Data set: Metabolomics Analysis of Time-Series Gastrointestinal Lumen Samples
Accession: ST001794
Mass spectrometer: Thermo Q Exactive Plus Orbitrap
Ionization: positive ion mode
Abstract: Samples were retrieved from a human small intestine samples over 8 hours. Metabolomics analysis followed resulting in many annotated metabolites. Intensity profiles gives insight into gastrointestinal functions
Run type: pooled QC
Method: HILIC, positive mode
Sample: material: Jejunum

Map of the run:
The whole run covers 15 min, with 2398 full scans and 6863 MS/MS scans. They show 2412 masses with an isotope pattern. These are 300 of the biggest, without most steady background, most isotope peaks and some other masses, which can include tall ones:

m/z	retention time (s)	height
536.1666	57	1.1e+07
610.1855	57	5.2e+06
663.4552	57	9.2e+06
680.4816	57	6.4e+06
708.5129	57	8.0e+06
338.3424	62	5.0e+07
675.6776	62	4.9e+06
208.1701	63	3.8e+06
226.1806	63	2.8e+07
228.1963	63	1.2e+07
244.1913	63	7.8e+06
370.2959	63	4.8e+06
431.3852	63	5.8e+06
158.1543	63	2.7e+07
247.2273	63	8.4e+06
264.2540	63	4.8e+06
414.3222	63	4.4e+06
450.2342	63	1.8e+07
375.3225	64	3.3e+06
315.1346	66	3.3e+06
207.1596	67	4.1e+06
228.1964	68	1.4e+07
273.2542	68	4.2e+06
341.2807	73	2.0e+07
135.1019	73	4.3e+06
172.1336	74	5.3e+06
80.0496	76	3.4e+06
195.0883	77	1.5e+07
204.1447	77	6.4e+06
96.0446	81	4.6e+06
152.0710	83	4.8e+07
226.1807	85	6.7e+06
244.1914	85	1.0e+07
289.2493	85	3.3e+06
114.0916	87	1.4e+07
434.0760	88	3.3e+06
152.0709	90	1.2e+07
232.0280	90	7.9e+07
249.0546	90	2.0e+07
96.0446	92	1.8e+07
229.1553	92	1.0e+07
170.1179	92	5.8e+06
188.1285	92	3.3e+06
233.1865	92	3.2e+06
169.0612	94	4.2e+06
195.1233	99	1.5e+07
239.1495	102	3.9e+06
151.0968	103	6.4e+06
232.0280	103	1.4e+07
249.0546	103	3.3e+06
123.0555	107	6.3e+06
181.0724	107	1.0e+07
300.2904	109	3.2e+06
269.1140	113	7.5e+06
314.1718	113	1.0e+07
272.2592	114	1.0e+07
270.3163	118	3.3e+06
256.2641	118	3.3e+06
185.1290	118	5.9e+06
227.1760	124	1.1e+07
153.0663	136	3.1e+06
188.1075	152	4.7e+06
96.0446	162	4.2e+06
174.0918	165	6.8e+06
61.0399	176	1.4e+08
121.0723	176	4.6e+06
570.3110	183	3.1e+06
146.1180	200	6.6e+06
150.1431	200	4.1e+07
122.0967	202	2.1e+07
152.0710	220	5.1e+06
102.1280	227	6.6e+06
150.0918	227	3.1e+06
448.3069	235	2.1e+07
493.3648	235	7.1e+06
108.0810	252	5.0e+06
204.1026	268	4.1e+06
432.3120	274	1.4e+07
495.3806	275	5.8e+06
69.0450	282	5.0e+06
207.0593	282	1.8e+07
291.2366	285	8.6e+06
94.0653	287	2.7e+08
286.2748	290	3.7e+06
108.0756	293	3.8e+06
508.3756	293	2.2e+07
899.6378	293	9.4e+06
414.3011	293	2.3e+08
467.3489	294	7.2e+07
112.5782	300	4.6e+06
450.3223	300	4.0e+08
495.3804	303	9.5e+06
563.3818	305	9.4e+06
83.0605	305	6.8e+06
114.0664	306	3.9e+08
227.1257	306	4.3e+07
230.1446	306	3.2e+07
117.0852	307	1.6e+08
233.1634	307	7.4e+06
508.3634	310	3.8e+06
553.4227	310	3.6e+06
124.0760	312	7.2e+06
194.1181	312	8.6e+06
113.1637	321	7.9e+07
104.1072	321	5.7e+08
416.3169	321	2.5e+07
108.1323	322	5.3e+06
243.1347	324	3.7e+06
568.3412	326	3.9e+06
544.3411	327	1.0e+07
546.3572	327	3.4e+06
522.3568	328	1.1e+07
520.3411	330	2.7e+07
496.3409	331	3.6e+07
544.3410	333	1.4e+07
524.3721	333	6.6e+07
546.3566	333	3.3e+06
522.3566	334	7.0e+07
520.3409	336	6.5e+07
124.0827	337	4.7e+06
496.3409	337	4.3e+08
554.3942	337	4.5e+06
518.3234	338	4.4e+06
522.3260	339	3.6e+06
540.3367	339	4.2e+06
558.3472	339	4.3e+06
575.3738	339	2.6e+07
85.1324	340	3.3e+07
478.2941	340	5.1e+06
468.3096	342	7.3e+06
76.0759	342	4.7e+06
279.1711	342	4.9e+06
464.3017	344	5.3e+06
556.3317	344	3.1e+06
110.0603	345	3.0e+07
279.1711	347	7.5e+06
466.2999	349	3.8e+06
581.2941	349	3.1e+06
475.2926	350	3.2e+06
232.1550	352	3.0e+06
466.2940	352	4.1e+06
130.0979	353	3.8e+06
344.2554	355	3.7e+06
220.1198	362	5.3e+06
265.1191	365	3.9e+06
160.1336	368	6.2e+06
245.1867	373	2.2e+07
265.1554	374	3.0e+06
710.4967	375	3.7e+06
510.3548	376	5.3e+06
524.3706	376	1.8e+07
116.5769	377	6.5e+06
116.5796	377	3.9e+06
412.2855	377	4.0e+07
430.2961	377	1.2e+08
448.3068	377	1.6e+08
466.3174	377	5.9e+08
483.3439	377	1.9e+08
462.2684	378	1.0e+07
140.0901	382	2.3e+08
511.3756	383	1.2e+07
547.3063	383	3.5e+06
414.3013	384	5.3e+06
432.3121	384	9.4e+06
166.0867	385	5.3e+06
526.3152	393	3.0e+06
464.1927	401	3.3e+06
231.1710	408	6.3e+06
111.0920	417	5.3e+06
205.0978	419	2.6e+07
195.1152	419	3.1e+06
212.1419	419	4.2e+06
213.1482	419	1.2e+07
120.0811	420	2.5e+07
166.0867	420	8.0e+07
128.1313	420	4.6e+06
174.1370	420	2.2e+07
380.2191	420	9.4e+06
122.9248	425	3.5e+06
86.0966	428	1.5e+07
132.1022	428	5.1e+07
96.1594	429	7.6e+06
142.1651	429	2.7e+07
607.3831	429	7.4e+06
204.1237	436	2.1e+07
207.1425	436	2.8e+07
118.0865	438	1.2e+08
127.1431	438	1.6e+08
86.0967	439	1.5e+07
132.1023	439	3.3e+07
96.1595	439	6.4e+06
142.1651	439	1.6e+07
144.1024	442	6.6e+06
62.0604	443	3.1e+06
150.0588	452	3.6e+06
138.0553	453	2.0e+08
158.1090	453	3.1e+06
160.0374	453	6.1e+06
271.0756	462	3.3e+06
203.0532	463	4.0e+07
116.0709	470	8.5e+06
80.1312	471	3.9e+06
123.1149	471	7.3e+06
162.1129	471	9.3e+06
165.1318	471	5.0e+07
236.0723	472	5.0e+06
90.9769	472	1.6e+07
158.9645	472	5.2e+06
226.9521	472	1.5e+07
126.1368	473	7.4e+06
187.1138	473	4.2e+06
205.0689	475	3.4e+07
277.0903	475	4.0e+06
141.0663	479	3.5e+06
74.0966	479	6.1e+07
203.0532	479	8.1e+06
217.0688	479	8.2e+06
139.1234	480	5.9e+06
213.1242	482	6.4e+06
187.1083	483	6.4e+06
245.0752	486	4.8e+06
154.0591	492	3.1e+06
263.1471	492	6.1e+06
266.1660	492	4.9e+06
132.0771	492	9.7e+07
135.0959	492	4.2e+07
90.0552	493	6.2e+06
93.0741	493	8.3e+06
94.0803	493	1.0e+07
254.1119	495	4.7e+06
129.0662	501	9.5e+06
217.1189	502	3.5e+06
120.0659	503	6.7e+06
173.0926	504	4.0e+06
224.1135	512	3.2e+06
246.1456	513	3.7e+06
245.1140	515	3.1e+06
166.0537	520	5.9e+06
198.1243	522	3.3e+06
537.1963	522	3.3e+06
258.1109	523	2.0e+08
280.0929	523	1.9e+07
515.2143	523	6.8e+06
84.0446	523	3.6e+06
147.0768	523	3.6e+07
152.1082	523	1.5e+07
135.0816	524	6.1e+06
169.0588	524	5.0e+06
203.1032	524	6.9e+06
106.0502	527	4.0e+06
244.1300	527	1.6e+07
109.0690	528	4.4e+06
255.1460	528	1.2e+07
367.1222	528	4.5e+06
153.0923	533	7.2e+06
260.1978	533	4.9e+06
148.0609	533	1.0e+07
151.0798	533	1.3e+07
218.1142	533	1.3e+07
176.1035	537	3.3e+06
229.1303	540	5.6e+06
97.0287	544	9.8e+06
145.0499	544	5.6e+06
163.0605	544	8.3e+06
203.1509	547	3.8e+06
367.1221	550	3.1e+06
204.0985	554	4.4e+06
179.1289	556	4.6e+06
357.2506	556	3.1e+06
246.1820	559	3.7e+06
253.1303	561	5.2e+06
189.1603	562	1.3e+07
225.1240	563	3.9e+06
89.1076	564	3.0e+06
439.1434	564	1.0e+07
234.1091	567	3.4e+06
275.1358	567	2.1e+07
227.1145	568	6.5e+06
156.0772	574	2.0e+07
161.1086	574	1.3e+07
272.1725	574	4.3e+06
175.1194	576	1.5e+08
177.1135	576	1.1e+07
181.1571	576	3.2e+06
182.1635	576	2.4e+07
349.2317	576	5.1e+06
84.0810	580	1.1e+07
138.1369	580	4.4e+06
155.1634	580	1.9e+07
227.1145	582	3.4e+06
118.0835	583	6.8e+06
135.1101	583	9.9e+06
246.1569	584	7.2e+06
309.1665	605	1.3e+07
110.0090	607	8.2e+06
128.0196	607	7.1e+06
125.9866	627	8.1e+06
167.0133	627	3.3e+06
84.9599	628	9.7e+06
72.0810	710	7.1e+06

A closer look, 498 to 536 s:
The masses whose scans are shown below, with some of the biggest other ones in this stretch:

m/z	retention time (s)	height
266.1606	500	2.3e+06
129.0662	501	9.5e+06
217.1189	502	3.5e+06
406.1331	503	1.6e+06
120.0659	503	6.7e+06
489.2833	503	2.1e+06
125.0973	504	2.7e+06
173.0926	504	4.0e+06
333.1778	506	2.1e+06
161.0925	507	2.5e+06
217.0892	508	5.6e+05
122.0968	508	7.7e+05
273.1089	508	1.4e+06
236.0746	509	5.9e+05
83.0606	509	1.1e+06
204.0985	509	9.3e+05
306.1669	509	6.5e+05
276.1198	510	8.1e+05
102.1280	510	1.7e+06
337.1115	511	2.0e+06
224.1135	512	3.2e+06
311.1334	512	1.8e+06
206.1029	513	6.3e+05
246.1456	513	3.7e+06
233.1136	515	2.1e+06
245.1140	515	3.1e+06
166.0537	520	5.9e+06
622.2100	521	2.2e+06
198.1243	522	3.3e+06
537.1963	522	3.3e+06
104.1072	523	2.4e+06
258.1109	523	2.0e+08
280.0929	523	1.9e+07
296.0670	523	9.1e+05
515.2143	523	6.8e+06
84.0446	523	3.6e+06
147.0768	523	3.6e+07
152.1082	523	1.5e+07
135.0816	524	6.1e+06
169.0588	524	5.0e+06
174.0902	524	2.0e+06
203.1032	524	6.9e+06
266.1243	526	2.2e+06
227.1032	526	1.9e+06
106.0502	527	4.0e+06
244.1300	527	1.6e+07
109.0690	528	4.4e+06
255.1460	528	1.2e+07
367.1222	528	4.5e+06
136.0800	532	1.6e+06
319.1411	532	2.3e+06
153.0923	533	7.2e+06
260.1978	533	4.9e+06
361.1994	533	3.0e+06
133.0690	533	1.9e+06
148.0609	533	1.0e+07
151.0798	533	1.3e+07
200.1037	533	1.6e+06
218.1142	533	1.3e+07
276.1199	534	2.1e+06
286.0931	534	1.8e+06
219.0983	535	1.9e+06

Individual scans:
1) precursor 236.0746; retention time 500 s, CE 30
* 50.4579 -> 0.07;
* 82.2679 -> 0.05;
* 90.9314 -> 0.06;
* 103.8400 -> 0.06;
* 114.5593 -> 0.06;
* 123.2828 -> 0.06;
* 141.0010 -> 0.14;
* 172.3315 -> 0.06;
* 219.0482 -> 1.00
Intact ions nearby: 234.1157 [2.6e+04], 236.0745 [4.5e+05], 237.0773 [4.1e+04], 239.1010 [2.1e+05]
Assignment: Fragments: 219.0482 C12H11O2S+, 141.0010 C6H5O2S+. The ion is C12H14NO2S+. Estimated probability 0.92.

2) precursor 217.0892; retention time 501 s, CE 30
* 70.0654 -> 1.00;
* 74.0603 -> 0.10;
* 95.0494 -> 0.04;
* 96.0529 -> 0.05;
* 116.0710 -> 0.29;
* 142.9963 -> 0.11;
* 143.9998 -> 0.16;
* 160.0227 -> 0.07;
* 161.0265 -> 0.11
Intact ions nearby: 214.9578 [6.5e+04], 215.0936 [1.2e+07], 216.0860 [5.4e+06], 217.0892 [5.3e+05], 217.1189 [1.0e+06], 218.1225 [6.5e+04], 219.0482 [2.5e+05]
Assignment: No confident match or formula. The spectrum may be mixed.

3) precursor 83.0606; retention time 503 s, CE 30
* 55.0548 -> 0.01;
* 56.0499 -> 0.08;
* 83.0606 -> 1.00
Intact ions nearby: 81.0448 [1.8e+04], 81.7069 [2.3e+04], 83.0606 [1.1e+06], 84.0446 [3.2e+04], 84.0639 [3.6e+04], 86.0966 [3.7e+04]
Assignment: Ion C4H7N2+, likely [M+H]+ of C4H6N2; structure open. This scan alone may not settle the call. Estimated probability 0.90.
Chance of each structure for C4H6N2 [M+H]+:
Fomepizole, Cc1cn[nH]c1 (47%)
4-methylimidazole, Cc1cnc[nH]1 (5%)
N-methylpyrazole, Cn1cccn1 (3%)
none of these (45%)

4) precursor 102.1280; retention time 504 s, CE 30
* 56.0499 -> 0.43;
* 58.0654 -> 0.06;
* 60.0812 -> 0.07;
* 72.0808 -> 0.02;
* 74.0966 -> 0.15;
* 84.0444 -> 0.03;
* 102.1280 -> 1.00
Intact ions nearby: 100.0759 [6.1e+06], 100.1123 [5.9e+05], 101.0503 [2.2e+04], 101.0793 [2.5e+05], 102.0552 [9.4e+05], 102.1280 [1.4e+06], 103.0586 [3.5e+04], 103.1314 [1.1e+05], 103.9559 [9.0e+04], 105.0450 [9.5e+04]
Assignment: Fragments: 74.0966 C4H12N+, 60.0812 C3H10N+. The ion is C6H16N+.

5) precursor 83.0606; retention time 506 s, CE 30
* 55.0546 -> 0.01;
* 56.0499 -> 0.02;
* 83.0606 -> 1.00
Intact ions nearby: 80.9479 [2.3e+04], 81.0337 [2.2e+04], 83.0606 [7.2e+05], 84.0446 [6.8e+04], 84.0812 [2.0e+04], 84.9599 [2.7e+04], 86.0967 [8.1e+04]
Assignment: Ion C4H7N2+, likely [M+H]+ of C4H6N2; structure open. This scan alone may not settle the call. Estimated probability 0.90.
Chance of each structure for C4H6N2 [M+H]+:
Fomepizole, Cc1cn[nH]c1 (47%)
4-methylimidazole, Cc1cnc[nH]1 (5%)
N-methylpyrazole, Cn1cccn1 (3%)
none of these (45%)

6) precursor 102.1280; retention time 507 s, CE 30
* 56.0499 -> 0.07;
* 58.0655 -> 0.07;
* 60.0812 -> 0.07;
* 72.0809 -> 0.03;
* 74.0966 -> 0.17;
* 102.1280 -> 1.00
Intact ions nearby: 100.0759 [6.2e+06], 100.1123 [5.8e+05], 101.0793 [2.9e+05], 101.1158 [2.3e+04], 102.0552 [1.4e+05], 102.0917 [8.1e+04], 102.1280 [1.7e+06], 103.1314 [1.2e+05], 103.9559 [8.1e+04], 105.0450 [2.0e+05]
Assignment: The ion is C6H16N+. Estimated probability 1.00.

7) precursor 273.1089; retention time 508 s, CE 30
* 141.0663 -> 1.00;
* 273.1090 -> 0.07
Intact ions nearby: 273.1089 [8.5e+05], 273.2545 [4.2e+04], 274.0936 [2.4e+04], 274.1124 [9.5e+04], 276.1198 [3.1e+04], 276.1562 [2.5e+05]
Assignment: The ion is C11H17N2O6+. Estimated probability 0.96.

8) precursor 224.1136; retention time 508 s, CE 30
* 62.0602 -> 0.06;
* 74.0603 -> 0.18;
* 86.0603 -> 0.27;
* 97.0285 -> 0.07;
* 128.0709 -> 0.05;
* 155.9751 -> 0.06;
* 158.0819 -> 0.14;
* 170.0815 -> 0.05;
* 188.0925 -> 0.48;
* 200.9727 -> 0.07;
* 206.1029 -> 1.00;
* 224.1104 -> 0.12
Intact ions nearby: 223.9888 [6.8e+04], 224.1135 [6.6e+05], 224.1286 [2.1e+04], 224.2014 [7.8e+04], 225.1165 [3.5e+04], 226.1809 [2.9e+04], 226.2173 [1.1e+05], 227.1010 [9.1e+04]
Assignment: Fragments: 206.1029 C8H16NO5+, 188.0925 C8H14NO4+, 86.0603 C4H8NO+. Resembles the [M+H]+ spectrum of a known compound (CC(NC(C=O)C(O)C(O)C(O)CO)C(O)O, m/z 254.1234); the precursor differs by -CH2O. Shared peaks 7, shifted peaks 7. Formula C8H17NO6, [M+H]+. Treat the relationship as a lead only.

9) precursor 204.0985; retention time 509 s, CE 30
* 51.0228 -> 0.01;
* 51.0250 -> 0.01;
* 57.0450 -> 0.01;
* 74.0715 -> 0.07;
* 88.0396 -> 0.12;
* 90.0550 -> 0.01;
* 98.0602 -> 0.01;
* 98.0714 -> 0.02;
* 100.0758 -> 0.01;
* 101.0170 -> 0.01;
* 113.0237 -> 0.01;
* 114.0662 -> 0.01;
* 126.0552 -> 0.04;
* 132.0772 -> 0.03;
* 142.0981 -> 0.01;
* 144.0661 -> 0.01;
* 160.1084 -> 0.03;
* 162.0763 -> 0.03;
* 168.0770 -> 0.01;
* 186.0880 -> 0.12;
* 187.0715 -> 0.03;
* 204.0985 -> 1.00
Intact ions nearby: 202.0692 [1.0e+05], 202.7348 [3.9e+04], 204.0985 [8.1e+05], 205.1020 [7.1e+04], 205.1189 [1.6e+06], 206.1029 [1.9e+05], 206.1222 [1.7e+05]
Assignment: Ion C7H14N3O4+, likely [M+H]+ of C7H13N3O4; structure open. Estimated probability 0.82.
Chance of each structure for C7H13N3O4 [M+H]+:
CN(C(=N)N)C(CCC(=O)O)C(=O)O (in silico) (18%)
none of these (82%)

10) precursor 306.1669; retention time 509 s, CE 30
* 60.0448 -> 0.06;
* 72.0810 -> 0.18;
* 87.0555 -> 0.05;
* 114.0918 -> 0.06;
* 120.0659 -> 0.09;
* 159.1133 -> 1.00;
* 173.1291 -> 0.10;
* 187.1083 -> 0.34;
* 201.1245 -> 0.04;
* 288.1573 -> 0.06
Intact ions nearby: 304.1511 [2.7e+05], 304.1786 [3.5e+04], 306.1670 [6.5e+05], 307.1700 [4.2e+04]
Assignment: Fragment formulas: 187.1083 C8H15N2O3+, 173.1291 C8H17N2O2+, 159.1133 C7H15N2O2+, 72.0810 C4H10N+. Ion C12H24N3O6+, likely [M+H]+ of C12H23N3O6; structure open. Estimated probability 1.00. Likely class: Carboxylic acids and derivatives.
Chance of each structure for C12H23N3O6 [M+H]+:
Ser-Val-Thr, CC(C)C(NC(=O)C(N)CO)C(=O)NC(C(=O)O)C(C)O (25%)
none of these (75%)

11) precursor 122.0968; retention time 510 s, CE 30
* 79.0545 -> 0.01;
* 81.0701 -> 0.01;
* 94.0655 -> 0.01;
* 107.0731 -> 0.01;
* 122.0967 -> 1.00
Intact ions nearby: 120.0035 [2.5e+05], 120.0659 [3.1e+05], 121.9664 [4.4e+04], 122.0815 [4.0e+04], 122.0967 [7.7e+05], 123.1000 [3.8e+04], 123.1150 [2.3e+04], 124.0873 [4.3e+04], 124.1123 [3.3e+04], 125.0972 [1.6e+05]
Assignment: Fragment formulas: 94.0655 C6H8N+, 81.0701 C6H9+, 79.0545 C6H7+. The ion is C8H12N+. Estimated probability 1.00. Likely class: Pyridines and derivatives.

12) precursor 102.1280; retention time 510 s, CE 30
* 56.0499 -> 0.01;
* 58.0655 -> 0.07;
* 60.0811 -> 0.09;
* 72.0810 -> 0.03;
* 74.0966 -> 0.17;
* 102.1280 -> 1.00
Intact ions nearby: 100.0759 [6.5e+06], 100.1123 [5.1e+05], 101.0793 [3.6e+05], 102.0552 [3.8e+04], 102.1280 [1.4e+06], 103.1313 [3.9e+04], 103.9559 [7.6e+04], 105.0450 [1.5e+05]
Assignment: Fragment formulas: 74.0966 C4H12N+, 72.0810 C4H10N+, 60.0811 C3H10N+, 58.0655 C3H8N+. The ion is C6H16N+. Estimated probability 1.00.

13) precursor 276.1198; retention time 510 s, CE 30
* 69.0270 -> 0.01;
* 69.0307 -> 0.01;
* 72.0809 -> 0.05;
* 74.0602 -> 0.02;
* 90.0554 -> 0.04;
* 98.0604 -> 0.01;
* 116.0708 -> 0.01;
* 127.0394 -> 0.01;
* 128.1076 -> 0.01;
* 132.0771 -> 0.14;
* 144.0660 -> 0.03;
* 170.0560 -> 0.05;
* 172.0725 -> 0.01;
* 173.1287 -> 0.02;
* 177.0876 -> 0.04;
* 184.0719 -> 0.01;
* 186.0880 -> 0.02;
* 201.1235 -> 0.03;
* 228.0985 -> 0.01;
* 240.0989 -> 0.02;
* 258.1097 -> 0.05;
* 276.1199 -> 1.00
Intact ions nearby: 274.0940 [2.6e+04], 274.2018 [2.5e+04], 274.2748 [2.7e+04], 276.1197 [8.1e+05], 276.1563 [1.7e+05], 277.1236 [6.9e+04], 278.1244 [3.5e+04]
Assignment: The ion is C10H18N3O6+. Estimated probability 0.93.

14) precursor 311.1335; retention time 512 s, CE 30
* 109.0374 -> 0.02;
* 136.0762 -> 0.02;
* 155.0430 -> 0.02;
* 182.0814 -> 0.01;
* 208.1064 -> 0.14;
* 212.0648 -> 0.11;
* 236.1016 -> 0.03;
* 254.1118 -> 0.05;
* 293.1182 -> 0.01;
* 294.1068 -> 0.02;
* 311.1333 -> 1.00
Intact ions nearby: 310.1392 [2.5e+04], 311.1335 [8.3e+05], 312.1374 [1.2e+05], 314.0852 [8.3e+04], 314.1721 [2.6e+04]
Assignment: Ion C11H20N4NaO5+, likely [M+Na]+ of C11H20N4O5; structure open. Estimated probability 1.00.
Chance of each structure for C11H20N4O5 [M+Na]+:
Val-Asn-Gly, CC(C)C(N)C(=O)NC(CC(N)=O)C(=O)NCC(=O)O (35%)
none of these (65%)

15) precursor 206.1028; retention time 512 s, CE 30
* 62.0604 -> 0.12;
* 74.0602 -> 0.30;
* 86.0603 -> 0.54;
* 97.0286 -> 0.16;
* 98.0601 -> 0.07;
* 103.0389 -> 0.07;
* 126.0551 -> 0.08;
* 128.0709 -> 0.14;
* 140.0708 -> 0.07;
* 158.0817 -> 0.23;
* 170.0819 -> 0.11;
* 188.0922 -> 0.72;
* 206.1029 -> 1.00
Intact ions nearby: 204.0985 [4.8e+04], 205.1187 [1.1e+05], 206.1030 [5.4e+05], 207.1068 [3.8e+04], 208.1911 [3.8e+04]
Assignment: Elutes with scan 8, and the two masses fit one molecule, C8H17NO6, as [M+H]+ there and [M+H-H2O]+ here. That would make the ion C8H16NO5+.

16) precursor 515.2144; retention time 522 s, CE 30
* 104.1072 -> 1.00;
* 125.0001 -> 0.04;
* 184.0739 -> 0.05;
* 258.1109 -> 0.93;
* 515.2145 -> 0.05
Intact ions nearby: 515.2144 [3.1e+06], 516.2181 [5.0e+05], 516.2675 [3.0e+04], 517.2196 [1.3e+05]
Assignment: Assigned ions: 258.1109 C8H21NO6P+, 184.0739 C5H15NO4P+, 125.0001 C2H6O4P+, 104.1072 C5H14NO+. The ion is C16H41N2O12P2+. Estimated probability 0.95. Likely class: Glycerophospholipids.

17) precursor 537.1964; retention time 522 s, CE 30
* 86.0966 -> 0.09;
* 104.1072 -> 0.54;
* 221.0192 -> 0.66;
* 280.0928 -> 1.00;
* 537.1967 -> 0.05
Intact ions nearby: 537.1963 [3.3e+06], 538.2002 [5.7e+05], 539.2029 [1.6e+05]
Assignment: The ion is C16H40N2NaO12P2+. Estimated probability 0.97.

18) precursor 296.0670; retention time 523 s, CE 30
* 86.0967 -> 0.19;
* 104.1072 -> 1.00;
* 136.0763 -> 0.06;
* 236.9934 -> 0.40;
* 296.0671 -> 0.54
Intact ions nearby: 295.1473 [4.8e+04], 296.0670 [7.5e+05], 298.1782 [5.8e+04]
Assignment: Fragments: 236.9934 C5H11KO6P+, 104.1072 C5H14NO+. Glycero-3-phosphocholine, C[N+](C)(C)CCOP(=O)([O-])OCC(O)CO; C8H20NO6P, [M+K]+. No standard was run. Estimated probability 0.95.
Chance of each structure for C8H20NO6P [M+K]+:
Glycero-3-phosphocholine, C[N+](C)(C)CCOP(=O)([O-])OCC(O)CO (95%)
none of these (5%)

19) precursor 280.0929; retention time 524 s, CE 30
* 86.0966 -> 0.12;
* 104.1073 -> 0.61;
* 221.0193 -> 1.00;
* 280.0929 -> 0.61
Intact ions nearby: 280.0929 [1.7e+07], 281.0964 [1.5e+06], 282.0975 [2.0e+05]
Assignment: Elutes with scan 18, and the two masses fit one molecule, C8H20NO6P, as [M+K]+ there and [M+Na]+ here. Glycero-3-phosphocholine, C[N+](C)(C)CCOP(=O)([O-])OCC(O)CO; C8H20NO6P, [M+Na]+. No standard was run. Estimated probability 0.98.
Chance of each structure for C8H20NO6P [M+Na]+:
Glycero-3-phosphocholine, C[N+](C)(C)CCOP(=O)([O-])OCC(O)CO (98%)
none of these (2%)

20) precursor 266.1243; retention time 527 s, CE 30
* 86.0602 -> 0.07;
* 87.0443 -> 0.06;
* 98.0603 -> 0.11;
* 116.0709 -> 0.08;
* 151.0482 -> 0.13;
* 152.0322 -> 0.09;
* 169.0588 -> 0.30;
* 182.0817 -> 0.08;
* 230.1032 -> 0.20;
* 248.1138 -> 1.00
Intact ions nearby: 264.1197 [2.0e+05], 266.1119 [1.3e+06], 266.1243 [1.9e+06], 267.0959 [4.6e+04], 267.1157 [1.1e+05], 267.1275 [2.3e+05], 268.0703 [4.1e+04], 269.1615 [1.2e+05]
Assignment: Fragment formulas: 248.1138 C10H18NO6+, 230.1032 C10H16NO5+, 182.0817 C9H12NO3+, 116.0709 C5H10NO2+, 98.0603 C5H8NO+, 86.0602 C4H8NO+. Ion C10H20NO7+, likely [M+H]+ of C10H19NO7; structure open. Estimated probability 0.96.
Chance of each structure for C10H19NO7 [M+H]+:
1-[(3-carboxypropyl)amino]-1-deoxy-fructofuranose, O=C(O)CCCNCC1(O)OC(CO)C(O)C1O (30%)
O=C(O)CCCNCC1(O)OCC(O)C(O)C1O (9%)
O=C(O)CCCNC1C(O)OC(CO)C(O)C1O (6%)
O=C(O)CCCNCC(=O)C(O)C(O)C(O)CO (4%)
O=C(O)CCCNCC1OC(O)(CO)C(O)C1O (3%)
none of these (48%)

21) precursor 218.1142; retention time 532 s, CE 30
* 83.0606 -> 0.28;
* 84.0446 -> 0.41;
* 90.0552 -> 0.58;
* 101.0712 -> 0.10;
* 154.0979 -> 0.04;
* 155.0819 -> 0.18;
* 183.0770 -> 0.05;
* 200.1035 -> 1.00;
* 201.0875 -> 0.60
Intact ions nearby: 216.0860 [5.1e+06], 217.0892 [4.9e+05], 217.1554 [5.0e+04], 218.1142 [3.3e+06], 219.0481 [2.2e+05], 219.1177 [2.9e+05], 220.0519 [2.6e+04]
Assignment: Tentatively H-Gln-Ala-OH, CC(NC(=O)C(N)CCC(N)=O)C(=O)O or a related isomer (C8H15N3O4, [M+H]+). Estimated probability 0.53.

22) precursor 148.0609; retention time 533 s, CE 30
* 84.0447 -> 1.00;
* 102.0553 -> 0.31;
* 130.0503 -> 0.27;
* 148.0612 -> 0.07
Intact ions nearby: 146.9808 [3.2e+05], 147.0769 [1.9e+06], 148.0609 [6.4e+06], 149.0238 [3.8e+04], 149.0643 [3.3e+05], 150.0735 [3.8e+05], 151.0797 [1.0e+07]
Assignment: The ion is C5H10NO4+. Possibly formed in the source. Estimated probability 1.00.

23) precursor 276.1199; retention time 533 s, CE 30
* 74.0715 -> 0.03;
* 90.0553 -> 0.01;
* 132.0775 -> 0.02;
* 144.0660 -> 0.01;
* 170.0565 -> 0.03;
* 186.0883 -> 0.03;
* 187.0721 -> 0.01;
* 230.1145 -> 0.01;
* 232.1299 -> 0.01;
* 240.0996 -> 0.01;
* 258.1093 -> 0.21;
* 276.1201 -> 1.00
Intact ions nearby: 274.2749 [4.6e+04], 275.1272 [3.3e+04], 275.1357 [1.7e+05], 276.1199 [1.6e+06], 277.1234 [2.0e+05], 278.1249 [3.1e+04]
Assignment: The ion is C10H18N3O6+. Estimated probability 0.99.

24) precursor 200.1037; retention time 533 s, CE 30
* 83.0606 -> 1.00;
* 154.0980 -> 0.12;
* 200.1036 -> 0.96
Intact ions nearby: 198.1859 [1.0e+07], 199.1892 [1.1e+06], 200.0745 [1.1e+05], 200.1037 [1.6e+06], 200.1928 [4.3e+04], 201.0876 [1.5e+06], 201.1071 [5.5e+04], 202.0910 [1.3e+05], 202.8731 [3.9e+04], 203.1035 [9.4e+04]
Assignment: Appears at about the same time as scan 21, and the two masses fit one molecule, C8H15N3O4, as [M+H]+ there and [M+H-H2O]+ here. So this ion is probably C8H14N3O3+.

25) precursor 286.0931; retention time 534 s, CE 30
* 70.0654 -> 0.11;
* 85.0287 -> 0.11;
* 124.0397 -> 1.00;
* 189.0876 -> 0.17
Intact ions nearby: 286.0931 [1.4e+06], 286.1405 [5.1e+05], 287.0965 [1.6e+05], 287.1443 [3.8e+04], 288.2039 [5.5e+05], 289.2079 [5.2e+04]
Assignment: Fragments: 124.0397 C6H6NO2+, 85.0287 C4H5O2+. The ion is C12H16NO7+. Estimated probability 1.00.
Chance of each structure for C12H16NO7 [M]+:
N-Glucosylnicotinate, O=C(O)c1ccc[n+](C2OC(CO)C(O)C(O)C2O)c1 (42%)
none of these (58%)

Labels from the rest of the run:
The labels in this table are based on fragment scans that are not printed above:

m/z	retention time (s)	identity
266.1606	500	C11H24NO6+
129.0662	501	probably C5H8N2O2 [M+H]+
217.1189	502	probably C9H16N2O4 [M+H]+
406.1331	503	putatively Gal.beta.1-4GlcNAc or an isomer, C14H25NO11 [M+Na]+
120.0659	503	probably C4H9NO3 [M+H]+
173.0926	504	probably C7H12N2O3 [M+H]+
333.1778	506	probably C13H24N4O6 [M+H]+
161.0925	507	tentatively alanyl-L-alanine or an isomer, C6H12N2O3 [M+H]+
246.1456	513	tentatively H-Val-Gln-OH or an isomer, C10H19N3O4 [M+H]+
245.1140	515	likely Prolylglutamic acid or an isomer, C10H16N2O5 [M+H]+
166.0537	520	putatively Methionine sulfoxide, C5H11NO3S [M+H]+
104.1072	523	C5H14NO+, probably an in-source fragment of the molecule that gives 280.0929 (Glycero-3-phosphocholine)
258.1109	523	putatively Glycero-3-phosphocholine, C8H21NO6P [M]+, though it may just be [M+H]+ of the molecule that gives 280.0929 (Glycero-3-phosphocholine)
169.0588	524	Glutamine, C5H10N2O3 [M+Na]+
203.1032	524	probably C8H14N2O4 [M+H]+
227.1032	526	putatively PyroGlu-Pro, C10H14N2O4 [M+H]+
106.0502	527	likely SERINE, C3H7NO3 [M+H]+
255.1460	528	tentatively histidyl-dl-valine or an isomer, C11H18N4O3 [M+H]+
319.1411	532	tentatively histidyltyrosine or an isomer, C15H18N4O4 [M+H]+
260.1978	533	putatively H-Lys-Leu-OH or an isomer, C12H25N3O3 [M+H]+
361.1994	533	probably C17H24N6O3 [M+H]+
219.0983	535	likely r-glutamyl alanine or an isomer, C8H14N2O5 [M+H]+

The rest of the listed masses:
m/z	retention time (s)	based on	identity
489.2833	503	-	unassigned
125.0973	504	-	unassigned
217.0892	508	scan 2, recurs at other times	unassigned (perhaps background, or a peak's tail)
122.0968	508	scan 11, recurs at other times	C8H12N+ (perhaps background, or a peak's tail)
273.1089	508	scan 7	C11H17N2O6+
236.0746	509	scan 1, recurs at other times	C12H14NO2S+ (perhaps background, or a peak's tail)
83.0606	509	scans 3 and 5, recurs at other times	probably C4H6N2 [M+H]+ (perhaps background, or a peak's tail)
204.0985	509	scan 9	probably C7H13N3O4 [M+H]+
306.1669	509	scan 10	probably C12H23N3O6 [M+H]+
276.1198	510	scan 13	C10H18N3O6+
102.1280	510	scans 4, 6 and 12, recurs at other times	probably C6H16N+ (perhaps background, or a peak's tail)
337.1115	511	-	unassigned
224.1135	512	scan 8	probably C8H17NO6 [M+H]+
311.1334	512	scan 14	probably C11H20N4O5 [M+Na]+
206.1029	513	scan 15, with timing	probably [M+H-H2O]+ of the molecule that gives 224.1135 (C8H17NO6)
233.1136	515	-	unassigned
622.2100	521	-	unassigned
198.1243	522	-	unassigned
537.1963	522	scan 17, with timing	probably [2M+Na]+ of the molecule that gives 280.0929 (Glycero-3-phosphocholine)
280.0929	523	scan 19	Glycero-3-phosphocholine, C8H20NO6P [M+Na]+
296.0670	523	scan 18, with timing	probably [M+K]+ of the molecule that gives 280.0929 (Glycero-3-phosphocholine)
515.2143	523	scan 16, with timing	probably [2M+H]+ of the molecule that gives 280.0929 (Glycero-3-phosphocholine)
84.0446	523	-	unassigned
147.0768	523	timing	probably [M+H]+ of the molecule that gives 169.0588 (Glutamine)
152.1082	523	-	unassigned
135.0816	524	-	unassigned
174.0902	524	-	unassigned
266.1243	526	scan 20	probably C10H19NO7 [M+H]+
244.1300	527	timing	probably [M+NH4]+ of the molecule that gives 227.1032 (putatively PyroGlu-Pro)
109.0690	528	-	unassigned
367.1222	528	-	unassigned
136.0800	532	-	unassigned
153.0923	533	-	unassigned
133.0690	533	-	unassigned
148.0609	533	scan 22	C5H10NO4+
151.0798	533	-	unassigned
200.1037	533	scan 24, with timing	probably [M+H-H2O]+ of the molecule that gives 218.1142 (tentatively H-Gln-Ala-OH or an isomer)
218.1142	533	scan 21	tentatively H-Gln-Ala-OH or an isomer, C8H15N3O4 [M+H]+
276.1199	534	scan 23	C10H18N3O6+
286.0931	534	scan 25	C12H16NO7+

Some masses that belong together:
- At 512 s, 2 masses probably come from one molecule, C8H17NO6: 224.1135 [M+H]+ and 206.1029 [M+H-H2O]+.
- At 523 s, 5 masses probably come from one molecule, Glycero-3-phosphocholine (C8H20NO6P): 280.0929 [M+Na]+, 296.0670 [M+K]+, 515.2143 [2M+H]+, 537.1963 [2M+Na]+ and 104.1072 fragment.
- At 524 s, 2 masses probably come from one molecule, Glutamine (C5H10N2O3): 169.0588 [M+Na]+ and 147.0768 [M+H]+.
- At 526 s, 2 masses probably come from one molecule, putatively PyroGlu-Pro (C10H14N2O4): 227.1032 [M+H]+ and 244.1300 [M+NH4]+.
- At 533 s, 2 masses probably come from one molecule, tentatively H-Gln-Ala-OH or an isomer (C8H15N3O4): 218.1142 [M+H]+ and 200.1037 [M+H-H2O]+.